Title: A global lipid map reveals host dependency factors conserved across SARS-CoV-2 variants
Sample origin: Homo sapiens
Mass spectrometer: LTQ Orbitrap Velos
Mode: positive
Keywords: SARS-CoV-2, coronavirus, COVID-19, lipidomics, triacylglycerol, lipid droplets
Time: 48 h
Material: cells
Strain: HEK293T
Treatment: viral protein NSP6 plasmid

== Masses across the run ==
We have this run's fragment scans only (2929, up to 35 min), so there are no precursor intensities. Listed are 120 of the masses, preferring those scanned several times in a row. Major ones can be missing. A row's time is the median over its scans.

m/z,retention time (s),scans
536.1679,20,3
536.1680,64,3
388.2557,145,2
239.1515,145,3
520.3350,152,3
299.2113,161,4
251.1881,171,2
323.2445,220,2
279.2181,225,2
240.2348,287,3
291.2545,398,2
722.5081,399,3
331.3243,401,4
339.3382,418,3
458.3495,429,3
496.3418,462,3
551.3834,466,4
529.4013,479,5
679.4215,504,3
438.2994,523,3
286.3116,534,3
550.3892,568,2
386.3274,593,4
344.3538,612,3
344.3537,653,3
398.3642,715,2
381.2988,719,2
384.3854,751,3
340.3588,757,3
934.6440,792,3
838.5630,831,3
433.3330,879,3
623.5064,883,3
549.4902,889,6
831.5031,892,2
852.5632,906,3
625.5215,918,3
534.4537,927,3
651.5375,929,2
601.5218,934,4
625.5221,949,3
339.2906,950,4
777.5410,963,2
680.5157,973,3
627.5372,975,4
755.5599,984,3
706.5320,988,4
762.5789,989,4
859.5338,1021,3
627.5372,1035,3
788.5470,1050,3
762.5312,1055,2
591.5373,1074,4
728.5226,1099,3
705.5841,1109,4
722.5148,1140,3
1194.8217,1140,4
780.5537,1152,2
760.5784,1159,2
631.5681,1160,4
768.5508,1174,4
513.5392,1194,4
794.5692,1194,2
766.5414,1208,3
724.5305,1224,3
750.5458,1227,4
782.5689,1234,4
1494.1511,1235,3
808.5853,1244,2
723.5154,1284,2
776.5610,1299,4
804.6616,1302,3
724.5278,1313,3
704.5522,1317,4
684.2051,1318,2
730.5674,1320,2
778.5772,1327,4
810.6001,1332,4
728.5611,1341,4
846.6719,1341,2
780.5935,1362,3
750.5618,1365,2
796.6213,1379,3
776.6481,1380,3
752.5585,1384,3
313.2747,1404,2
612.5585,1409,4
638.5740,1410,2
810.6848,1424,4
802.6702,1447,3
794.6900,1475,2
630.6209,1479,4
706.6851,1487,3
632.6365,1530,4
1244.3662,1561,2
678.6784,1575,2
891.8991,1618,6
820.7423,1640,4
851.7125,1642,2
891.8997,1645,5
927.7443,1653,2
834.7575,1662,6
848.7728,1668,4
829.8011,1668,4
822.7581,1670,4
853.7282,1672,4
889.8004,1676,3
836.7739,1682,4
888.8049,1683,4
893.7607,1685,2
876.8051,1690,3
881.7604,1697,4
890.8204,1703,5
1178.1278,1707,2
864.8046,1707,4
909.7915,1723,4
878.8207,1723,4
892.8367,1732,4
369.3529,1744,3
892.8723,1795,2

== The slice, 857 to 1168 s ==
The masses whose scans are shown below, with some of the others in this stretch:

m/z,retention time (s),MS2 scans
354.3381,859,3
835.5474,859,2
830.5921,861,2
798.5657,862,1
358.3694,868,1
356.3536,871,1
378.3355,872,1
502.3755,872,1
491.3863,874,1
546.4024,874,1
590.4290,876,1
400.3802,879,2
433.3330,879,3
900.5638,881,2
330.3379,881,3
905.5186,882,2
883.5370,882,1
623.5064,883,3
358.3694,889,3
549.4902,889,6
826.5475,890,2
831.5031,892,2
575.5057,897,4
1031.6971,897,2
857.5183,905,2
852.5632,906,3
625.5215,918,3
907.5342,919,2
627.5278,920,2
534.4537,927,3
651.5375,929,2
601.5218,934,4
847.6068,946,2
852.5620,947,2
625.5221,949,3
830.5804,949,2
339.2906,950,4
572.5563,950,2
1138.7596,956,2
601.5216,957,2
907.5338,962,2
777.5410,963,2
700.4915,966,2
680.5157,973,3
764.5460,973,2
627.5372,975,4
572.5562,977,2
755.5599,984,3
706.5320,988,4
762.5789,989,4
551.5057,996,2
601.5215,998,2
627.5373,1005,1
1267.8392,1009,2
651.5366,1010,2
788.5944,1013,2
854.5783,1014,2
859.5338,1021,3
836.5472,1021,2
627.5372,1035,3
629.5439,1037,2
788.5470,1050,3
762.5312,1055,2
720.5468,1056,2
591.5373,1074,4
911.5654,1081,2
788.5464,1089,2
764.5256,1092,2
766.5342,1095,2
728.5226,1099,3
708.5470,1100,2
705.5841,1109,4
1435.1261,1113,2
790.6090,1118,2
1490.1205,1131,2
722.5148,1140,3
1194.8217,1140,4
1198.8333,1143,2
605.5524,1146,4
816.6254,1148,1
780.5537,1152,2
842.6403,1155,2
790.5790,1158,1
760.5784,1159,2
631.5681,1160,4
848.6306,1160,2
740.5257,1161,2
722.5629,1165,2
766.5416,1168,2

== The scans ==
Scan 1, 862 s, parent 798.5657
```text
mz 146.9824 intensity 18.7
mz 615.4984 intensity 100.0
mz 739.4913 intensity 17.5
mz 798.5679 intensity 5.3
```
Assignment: Ion C42H82NNaO9P+, likely [M+Na]+ of C42H82NO9P; structure open.
Fragment ions: m/z 146.9824 C2H5NaO4P+; m/z 615.4984 C37H68NaO5+; m/z 739.4913 C39H73NaO9P+ (C3H9N lost); m/z 798.5679 C42H82NNaO9P+ precursor

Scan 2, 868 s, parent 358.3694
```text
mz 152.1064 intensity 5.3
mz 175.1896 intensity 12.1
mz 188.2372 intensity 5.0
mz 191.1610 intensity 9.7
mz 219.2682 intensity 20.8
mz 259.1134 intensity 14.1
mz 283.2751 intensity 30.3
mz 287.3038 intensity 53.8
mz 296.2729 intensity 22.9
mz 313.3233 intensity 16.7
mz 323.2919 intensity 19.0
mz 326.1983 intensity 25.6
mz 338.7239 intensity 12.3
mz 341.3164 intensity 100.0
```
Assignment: Tentative composition C22H48NO2+. Some main peaks are unassigned, so the spectrum may be mixed.

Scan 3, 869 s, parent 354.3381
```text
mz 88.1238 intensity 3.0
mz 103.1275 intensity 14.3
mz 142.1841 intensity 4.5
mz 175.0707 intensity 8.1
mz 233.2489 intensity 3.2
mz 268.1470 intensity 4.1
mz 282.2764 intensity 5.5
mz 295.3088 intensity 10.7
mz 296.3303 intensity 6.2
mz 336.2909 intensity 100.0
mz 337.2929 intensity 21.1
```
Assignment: Tentative composition C22H44NO2+. A better scan would help confirm this. Some main peaks are unassigned, so the spectrum may be mixed.

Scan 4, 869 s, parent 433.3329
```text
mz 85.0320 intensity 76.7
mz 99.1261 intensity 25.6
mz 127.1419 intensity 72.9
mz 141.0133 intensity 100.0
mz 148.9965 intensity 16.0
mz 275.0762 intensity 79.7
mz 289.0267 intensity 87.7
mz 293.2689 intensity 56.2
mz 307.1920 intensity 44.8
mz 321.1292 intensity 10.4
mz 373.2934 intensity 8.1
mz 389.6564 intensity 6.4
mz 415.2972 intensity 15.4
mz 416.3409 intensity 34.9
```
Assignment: Tentative composition C27H45O4+. Some main peaks are unassigned, so the spectrum may be mixed.

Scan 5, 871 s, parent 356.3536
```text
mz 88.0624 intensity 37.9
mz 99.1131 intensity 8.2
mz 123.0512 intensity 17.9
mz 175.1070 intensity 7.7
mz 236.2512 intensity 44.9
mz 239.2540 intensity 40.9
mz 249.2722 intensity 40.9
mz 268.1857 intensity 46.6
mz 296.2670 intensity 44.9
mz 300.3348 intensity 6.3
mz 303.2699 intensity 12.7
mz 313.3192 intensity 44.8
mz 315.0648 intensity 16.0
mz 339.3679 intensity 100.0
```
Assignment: Ion formula C22H46NO2+; adduct and structure open. Some main peaks are unassigned, so the spectrum may be mixed.

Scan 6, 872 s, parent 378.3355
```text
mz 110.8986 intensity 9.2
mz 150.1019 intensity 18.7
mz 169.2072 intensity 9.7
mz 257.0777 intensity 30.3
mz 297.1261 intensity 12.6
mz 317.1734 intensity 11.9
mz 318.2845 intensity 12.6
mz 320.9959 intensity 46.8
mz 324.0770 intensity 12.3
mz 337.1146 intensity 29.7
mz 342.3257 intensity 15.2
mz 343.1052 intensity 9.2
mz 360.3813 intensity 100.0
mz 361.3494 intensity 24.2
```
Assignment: Ion formula C22H45NNaO2+; adduct and structure open. This ion alone may not settle the call. Some main peaks are unassigned, so the spectrum may be mixed.

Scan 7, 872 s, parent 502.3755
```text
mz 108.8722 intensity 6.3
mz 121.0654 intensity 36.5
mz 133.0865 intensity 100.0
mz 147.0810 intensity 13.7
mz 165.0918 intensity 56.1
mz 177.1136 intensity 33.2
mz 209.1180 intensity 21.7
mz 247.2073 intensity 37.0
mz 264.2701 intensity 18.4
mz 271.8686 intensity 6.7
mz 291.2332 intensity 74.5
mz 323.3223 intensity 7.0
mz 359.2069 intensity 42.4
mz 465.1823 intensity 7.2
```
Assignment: Tentatively CCCCCCCCCc1ccc(OCCOCCOCCOCCOCCOCCO)cc1 or a related isomer (C27H48O7, [M+NH4]+).
Fragment ions: m/z 121.0654 C8H9O+; m/z 147.0810 C10H11O+; m/z 165.0918 C10H13O2+; m/z 209.1180 C12H17O3+; m/z 247.2073 C17H27O+; m/z 264.2701 C18H34N+; m/z 359.2069 C18H31O7+
Structure candidates for C27H48O7 [M+NH4]+, most likely first: 0.37 CCCCCCCCCc1ccc(OCCOCCOCCOCCOCCOCCO)cc1; 0.29 CCCCCCC(C)(C)c1ccc(OCCOCCOCCOCCOCCOCCO)cc1; 0.04 CCC(C)CCC(CC)c1ccc(OCCOCCOCCOCCOCCOCCO)cc1; 0.30 none of these

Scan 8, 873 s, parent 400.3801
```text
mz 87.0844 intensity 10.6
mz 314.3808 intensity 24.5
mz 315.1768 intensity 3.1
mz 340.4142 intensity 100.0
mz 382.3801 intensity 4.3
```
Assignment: Ion formula C24H50NO3+; adduct and structure open. A better scan would help confirm this. Some main peaks are unassigned, so the spectrum may be mixed.

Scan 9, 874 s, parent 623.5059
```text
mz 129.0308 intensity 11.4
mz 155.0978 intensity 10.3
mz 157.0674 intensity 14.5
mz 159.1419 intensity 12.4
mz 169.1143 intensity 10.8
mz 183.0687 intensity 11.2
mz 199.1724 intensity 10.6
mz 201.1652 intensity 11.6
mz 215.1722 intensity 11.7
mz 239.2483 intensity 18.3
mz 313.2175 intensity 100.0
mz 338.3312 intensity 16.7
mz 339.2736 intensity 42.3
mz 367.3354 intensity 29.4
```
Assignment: Tentative composition C41H67O4+. A better scan would help confirm this. Some main peaks are unassigned, so the spectrum may be mixed.

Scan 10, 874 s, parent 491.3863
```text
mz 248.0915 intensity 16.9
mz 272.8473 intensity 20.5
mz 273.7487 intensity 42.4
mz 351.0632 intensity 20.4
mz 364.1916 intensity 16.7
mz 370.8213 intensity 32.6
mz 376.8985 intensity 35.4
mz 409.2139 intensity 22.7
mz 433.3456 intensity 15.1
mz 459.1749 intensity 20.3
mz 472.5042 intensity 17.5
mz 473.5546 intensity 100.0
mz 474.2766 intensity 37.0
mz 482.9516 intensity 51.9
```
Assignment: Ion formula C29H51N2O4+; adduct and structure open. A better scan would help confirm this. Some main peaks are unassigned, so the spectrum may be mixed.

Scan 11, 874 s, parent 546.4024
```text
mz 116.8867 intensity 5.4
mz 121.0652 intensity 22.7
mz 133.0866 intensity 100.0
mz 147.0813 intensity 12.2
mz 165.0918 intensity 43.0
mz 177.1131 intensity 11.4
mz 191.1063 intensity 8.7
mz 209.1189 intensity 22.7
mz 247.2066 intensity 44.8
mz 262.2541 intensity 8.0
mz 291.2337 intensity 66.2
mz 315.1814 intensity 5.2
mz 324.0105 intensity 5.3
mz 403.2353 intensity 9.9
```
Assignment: Tentatively CCCCCCCCCc1ccc(OCCOCCOCCOCCOCCOCCOCCO)cc1 or a related isomer (C29H52O8, [M+NH4]+).
Fragment ions: m/z 121.0652 C8H9O+; m/z 147.0813 C10H11O+; m/z 165.0918 C10H13O2+; m/z 209.1189 C12H17O3+; m/z 247.2066 C17H27O+; m/z 262.2541 C18H32N+; m/z 291.2337 C19H31O2+; m/z 315.1814 C16H27O6+; m/z 403.2353 C20H35O8+
Structure candidates for C29H52O8 [M+NH4]+, most likely first: 0.21 CCCCCCCCCc1ccc(OCCOCCOCCOCCOCCOCCOCCO)cc1; 0.17 CCCCCCC(C)(C)c1ccc(OCCOCCOCCOCCOCCOCCOCCO)cc1; 0.62 none of these

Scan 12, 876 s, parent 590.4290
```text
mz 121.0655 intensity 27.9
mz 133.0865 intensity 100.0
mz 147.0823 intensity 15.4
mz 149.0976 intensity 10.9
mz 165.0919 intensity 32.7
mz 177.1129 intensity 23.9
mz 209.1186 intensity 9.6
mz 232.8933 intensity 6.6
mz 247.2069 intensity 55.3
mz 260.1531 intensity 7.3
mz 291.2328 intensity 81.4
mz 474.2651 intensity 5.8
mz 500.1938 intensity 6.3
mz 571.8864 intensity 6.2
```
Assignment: Tentatively CCCCCCCCCc1ccc(OCCOCCOCCOCCOCCOCCOCCOCCO)cc1 or a related isomer (C31H56O9, [M+NH4]+).
Fragment ions: m/z 121.0655 C8H9O+; m/z 149.0976 C10H13O+; m/z 165.0919 C10H13O2+; m/z 209.1186 C12H17O3+; m/z 247.2069 C17H27O+; m/z 291.2328 C19H31O2+
Structure candidates for C31H56O9 [M+NH4]+, most likely first: 0.34 CCCCCCCCCc1ccc(OCCOCCOCCOCCOCCOCCOCCOCCO)cc1; 0.04 CCC(C)CCC(CC)c1ccc(OCCOCCOCCOCCOCCOCCOCCOCCO)cc1; 0.04 CCCCCCC(C)(C)c1ccc(OCCOCCOCCOCCOCCOCCOCCOCCO)cc1; 0.03 CCCCC(CCCC)c1ccc(OCCOCCOCCOCCOCCOCCOCCOCCO)cc1; 0.55 none of these

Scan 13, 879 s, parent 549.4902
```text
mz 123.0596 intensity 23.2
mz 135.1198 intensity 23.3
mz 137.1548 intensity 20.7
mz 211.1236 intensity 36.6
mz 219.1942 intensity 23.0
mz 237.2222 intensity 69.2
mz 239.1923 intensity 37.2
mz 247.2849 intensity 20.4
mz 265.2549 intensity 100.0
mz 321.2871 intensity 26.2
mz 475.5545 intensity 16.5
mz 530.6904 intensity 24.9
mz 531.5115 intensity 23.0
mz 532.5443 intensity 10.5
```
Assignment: Ion formula C35H65O4+; adduct and structure open. Some main peaks are unassigned, so the spectrum may be mixed.

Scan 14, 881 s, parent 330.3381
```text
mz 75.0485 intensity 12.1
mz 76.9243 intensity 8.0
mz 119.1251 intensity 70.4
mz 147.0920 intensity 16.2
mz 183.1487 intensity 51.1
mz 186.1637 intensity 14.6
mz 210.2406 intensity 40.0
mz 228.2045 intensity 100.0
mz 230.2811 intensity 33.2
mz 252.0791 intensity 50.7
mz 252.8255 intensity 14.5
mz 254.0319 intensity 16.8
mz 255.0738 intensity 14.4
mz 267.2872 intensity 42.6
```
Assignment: Tentative composition C20H44NO2+. Some main peaks are unassigned, so the spectrum may be mixed.

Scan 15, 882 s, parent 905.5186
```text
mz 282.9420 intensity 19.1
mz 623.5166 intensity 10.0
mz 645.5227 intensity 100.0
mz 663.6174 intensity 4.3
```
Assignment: Ion formula C47H79NaO13P+; adduct and structure open. A better scan would help confirm this.

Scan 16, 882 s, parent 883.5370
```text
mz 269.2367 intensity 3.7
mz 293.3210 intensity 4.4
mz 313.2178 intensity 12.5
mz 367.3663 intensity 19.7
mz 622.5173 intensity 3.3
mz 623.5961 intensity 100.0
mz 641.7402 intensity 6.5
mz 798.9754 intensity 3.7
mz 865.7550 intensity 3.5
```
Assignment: Tentative composition C47H80O13P+. A better scan would help confirm this. Some main peaks are unassigned, so the spectrum may be mixed.

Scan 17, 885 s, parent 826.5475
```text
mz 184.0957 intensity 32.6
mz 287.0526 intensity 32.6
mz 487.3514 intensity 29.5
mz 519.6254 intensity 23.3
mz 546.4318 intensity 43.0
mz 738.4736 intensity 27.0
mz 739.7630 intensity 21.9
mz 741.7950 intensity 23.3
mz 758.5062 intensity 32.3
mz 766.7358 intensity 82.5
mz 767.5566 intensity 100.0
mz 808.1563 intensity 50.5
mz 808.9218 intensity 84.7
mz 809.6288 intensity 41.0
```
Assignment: Tentative composition C41H81NO13P+. This ion alone may not settle the call.

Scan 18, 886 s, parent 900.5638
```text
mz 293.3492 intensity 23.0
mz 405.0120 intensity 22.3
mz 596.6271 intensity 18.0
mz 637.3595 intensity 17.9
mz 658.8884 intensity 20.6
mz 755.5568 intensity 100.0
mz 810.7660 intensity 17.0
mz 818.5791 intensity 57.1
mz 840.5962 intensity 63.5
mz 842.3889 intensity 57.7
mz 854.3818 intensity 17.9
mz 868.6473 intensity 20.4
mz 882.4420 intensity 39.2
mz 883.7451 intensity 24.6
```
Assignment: Tentative composition C47H83NO13P+. A better scan would help confirm this. Some main peaks are unassigned, so the spectrum may be mixed.

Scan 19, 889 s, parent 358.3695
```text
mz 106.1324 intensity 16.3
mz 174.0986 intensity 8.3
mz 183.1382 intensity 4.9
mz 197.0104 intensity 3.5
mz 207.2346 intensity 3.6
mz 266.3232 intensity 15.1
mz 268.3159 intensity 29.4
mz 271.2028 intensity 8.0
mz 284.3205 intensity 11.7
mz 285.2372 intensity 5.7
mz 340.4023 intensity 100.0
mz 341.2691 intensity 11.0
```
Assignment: Tentative composition C22H48NO2+.

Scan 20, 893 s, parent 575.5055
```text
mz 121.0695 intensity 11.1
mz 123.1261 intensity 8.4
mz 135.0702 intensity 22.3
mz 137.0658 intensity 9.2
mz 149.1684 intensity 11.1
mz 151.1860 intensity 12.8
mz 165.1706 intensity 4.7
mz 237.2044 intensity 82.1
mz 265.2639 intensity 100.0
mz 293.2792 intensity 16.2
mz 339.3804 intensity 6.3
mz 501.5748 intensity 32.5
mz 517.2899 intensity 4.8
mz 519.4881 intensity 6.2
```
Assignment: Tentative composition C37H67O4+. A better scan would help confirm this. Some main peaks are unassigned, so the spectrum may be mixed.

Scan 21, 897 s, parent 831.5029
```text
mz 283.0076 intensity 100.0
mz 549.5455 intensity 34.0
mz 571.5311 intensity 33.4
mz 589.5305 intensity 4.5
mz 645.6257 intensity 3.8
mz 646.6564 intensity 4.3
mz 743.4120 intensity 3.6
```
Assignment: A weak lead: PI 32:1, C41H77O13P, [M+Na]+. A better scan would help confirm this.
Fragment ions: m/z 571.5311 C35H71O5+

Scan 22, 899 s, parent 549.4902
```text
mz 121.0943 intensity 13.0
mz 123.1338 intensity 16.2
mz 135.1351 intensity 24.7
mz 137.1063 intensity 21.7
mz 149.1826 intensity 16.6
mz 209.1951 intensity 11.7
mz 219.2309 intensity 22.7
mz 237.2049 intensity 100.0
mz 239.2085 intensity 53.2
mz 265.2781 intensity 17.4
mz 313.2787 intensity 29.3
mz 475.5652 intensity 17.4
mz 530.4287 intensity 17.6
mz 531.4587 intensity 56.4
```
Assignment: Tentative composition C35H65O4+. A better scan would help confirm this. Some main peaks are unassigned, so the spectrum may be mixed.

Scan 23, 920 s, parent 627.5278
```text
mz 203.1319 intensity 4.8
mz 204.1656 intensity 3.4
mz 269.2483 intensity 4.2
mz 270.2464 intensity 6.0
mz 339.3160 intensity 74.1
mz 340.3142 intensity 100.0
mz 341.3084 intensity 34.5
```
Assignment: Tentative composition C41H69O4+. The selected precursor is its M+2 isotope peak.

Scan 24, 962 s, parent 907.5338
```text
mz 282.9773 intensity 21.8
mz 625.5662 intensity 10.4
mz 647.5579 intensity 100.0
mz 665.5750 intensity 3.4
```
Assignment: Ion formula C47H81NaO13P+; adduct and structure open. A better scan would help confirm this.

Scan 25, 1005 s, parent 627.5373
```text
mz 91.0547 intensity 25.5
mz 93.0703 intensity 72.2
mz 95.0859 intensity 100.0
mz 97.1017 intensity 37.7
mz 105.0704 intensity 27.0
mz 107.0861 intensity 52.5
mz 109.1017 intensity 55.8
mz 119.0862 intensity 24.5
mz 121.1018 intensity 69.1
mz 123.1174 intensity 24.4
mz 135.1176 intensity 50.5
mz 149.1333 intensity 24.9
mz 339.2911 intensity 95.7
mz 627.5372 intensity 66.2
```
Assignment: Ion C41H71O4+, likely [M+H-H2O]+ of C41H72O5; structure open. Class: Glycerolipids.
Fragment ions: m/z 91.0547 C7H7+; m/z 93.0703 C7H9+; m/z 95.0859 C7H11+; m/z 97.1017 C7H13+; m/z 105.0704 C8H9+; m/z 107.0861 C8H11+; m/z 109.1017 C8H13+; m/z 119.0862 C9H11+; m/z 121.1018 C9H13+; m/z 123.1174 C9H15+; m/z 135.1176 C10H15+; m/z 149.1333 C11H17+; m/z 339.2911 C21H39O3+; m/z 627.5372 C41H71O4+ precursor

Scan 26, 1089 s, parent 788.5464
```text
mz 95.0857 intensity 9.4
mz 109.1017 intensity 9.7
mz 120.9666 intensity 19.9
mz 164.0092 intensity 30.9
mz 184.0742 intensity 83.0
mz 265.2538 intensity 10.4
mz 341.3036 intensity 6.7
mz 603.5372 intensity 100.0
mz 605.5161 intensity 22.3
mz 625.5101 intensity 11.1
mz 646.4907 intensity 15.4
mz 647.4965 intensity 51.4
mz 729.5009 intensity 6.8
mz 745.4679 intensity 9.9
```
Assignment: Ion C42H79NO10P+, likely [M+H]+ of C42H78NO10P; structure open. Class: Glycerophospholipids.
Fragment ions: m/z 95.0857 C7H11+; m/z 109.1017 C8H13+; m/z 184.0742 C5H15NO4P+; m/z 265.2538 C18H33O+; m/z 603.5372 C39H71O4+; m/z 605.5161 C38H69O5+; m/z 625.5101 C40H67NO4+•

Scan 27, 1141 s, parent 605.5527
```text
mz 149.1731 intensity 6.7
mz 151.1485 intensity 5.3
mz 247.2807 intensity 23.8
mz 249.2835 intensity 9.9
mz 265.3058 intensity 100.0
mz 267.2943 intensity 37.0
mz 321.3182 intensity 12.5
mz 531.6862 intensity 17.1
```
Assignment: Ion formula C39H73O4+; adduct and structure open. A better scan would help confirm this. Some main peaks are unassigned, so the spectrum may be mixed.

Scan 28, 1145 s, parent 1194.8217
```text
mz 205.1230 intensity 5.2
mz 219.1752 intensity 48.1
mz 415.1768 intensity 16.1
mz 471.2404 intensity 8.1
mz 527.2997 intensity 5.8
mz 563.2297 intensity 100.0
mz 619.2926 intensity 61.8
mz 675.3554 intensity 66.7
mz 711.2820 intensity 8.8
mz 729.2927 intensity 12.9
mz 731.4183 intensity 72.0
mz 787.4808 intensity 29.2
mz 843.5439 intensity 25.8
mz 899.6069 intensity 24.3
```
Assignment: Tentative composition C73H112NO12+.
Fragment ions: m/z 205.1230 C13H17O2+; m/z 219.1752 C15H23O+; m/z 415.1768 C23H27O7+; m/z 471.2404 C27H35O7+; m/z 675.3554 C40H51O9+; m/z 729.2927 C41H45O12+; m/z 731.4183 C44H59O9+; m/z 787.4808 C48H67O9+; m/z 843.5439 C52H75O9+; m/z 899.6069 C56H83O9+

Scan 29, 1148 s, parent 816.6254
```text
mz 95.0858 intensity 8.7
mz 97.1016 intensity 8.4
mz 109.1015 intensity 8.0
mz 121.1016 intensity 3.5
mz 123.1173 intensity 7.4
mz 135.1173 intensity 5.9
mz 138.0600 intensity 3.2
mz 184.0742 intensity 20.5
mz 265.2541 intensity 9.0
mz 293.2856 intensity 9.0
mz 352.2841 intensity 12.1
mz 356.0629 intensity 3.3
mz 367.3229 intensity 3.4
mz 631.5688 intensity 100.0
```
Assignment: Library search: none. Formula: undetermined. Low-mass fragments fit 135.1173 C10H15+, 123.1173 C9H15+, 109.1015 C8H13+, 97.1016 C7H13+, 95.0858 C7H11+.

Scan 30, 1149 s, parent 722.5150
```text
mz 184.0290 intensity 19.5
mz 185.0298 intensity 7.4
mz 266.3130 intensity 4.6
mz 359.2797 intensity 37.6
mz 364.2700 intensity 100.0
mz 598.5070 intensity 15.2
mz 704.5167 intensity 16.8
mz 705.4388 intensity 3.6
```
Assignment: Tentative composition C41H73NO7P+.

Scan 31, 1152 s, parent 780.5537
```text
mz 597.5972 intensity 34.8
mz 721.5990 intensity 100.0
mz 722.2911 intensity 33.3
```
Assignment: Ion formula C42H80NNaO8P+; adduct and structure open. A better scan would help confirm this. Some main peaks are unassigned, so the spectrum may be mixed.

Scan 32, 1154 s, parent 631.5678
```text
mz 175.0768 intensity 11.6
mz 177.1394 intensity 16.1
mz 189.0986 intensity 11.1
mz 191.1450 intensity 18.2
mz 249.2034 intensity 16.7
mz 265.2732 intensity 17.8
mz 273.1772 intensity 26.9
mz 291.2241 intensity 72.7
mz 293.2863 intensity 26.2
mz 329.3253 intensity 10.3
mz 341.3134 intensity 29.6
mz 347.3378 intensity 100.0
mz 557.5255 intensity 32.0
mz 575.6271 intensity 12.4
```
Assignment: Tentative composition C41H75O4+. Some main peaks are unassigned, so the spectrum may be mixed.

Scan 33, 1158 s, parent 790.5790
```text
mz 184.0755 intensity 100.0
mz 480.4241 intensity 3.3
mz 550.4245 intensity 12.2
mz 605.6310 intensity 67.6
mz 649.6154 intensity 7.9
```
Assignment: ether phosphatidylcholine; PC O-38:7; C46H80NO7P; [M+H]+.
Fragment ions: m/z 184.0755 C12H10NO+; m/z 550.4245 C29H61NO6P+

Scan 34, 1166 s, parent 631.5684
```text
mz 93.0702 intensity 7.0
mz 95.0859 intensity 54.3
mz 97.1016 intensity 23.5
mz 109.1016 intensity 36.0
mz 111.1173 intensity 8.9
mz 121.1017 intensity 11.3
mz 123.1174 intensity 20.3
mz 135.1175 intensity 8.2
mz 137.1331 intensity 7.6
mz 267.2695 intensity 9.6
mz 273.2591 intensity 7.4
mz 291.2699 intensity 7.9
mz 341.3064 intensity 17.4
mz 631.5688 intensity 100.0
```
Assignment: Ion C41H75O4+, likely [M+H-H2O]+ of C41H76O5; structure open. Class: Glycerolipids.
Fragment ions: m/z 93.0702 C7H9+; m/z 95.0859 C7H11+; m/z 97.1016 C7H13+; m/z 109.1016 C8H13+; m/z 111.1173 C8H15+; m/z 121.1017 C9H13+; m/z 123.1174 C9H15+; m/z 135.1175 C10H15+; m/z 137.1331 C10H17+; m/z 267.2695 C18H35O+; m/z 273.2591 C20H33+; m/z 291.2699 C20H35O+; m/z 341.3064 C21H41O3+; m/z 631.5688 C41H75O4+ precursor

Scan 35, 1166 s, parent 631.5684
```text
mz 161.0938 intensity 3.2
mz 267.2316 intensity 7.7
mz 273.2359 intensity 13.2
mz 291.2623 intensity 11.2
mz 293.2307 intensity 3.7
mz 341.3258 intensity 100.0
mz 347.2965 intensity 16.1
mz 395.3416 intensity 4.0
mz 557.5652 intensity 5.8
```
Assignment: Tentative composition C41H75O4+. Some main peaks are unassigned, so the spectrum may be mixed.

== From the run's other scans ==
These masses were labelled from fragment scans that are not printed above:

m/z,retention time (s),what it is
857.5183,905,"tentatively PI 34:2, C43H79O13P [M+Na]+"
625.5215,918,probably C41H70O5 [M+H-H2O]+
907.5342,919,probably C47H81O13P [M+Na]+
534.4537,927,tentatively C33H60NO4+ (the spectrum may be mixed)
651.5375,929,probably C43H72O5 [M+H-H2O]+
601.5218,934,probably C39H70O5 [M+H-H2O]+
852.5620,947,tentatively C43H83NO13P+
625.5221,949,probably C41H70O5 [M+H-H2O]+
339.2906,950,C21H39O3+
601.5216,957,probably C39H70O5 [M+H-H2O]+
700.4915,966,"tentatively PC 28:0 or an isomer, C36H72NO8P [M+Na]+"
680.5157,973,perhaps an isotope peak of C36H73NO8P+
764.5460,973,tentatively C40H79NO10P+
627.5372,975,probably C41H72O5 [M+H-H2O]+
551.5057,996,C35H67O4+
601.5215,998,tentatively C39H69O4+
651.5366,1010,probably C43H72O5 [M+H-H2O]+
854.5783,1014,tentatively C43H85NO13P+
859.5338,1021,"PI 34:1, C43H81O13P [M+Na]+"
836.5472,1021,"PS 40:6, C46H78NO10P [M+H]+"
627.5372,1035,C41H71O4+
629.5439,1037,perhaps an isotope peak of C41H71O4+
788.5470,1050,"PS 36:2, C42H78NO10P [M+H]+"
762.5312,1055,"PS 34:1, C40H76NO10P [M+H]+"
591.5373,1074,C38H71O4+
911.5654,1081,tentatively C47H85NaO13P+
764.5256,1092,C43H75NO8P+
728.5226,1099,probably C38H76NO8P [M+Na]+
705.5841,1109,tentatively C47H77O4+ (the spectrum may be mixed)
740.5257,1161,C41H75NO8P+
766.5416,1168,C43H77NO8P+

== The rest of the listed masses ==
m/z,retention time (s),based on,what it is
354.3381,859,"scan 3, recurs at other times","tentatively C22H44NO2+ (the spectrum may be mixed) (perhaps background, or a peak's tail)"
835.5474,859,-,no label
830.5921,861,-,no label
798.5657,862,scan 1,probably C42H82NO9P [M+Na]+
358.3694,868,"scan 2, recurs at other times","tentatively C22H48NO2+ (the spectrum may be mixed) (perhaps background, or a peak's tail)"
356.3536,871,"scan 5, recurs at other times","probably C22H46NO2+ (the spectrum may be mixed) (perhaps background, or a peak's tail)"
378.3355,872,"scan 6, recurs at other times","probably C22H45NNaO2+ (the spectrum may be mixed) (perhaps background, or a peak's tail)"
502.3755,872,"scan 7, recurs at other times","tentatively CCCCCCCCCc1ccc(OCCOCCOCCOCCOCCOCCO)cc1 or an isomer, C27H48O7 [M+NH4]+, usually a lab contaminant (perhaps background, or a peak's tail)"
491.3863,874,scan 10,probably C29H51N2O4+ (the spectrum may be mixed)
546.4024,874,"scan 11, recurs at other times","tentatively CCCCCCCCCc1ccc(OCCOCCOCCOCCOCCOCCOCCO)cc1 or an isomer, C29H52O8 [M+NH4]+, usually a lab contaminant (perhaps background, or a peak's tail)"
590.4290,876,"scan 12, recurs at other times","tentatively CCCCCCCCCc1ccc(OCCOCCOCCOCCOCCOCCOCCOCCO)cc1 or an isomer, C31H56O9 [M+NH4]+, usually a lab contaminant (perhaps background, or a peak's tail)"
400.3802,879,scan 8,probably C24H50NO3+ (the spectrum may be mixed)
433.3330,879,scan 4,tentatively C27H45O4+ (the spectrum may be mixed)
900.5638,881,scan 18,tentatively C47H83NO13P+ (the spectrum may be mixed)
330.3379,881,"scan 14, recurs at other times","tentatively C20H44NO2+ (the spectrum may be mixed) (perhaps background, or a peak's tail)"
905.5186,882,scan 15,probably C47H79NaO13P+
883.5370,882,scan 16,tentatively C47H80O13P+ (the spectrum may be mixed)
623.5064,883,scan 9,tentatively C41H67O4+ (the spectrum may be mixed)
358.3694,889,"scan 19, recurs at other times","tentatively C22H48NO2+ (perhaps background, or a peak's tail)"
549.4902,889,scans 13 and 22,probably C35H65O4+ (the spectrum may be mixed)
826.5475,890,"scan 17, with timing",probably [M+NH4]+ of the molecule that gives 831.5031 (tentatively PI 32:1)
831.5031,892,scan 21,"tentatively PI 32:1, C41H77O13P [M+Na]+"
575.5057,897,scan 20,tentatively C37H67O4+ (the spectrum may be mixed)
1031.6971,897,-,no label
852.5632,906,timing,probably [M+NH4]+ of the molecule that gives 857.5183 (tentatively PI 34:2)
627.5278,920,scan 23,perhaps an isotope peak of C41H69O4+
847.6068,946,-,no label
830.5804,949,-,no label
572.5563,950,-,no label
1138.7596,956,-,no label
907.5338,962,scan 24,probably C47H81NaO13P+
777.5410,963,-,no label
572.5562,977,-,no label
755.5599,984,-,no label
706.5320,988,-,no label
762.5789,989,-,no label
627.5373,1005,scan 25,probably C41H72O5 [M+H-H2O]+
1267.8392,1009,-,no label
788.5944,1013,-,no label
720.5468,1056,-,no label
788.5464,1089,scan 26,probably C42H78NO10P [M+H]+
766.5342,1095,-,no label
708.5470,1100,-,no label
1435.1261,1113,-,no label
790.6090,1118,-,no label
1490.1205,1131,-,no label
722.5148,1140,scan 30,tentatively C41H73NO7P+
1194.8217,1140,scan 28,tentatively C73H112NO12+
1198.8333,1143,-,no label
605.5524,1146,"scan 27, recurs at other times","probably C39H73O4+ (the spectrum may be mixed) (perhaps background, or a peak's tail)"
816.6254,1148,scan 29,no label
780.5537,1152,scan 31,probably C42H80NNaO8P+ (the spectrum may be mixed)
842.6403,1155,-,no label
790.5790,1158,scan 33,"PC O-38:7, C46H80NO7P [M+H]+"
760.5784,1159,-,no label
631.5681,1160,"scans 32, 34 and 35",probably C41H76O5 [M+H-H2O]+
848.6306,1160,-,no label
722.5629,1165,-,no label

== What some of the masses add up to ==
- At 892 s, 2 masses probably come from one molecule, tentatively PI 32:1 (C41H77O13P): 831.5031 [M+Na]+ and 826.5475 [M+NH4]+.
- At 905 s, 2 masses probably come from one molecule, tentatively PI 34:2 (C43H79O13P): 857.5183 [M+Na]+ and 852.5632 [M+NH4]+.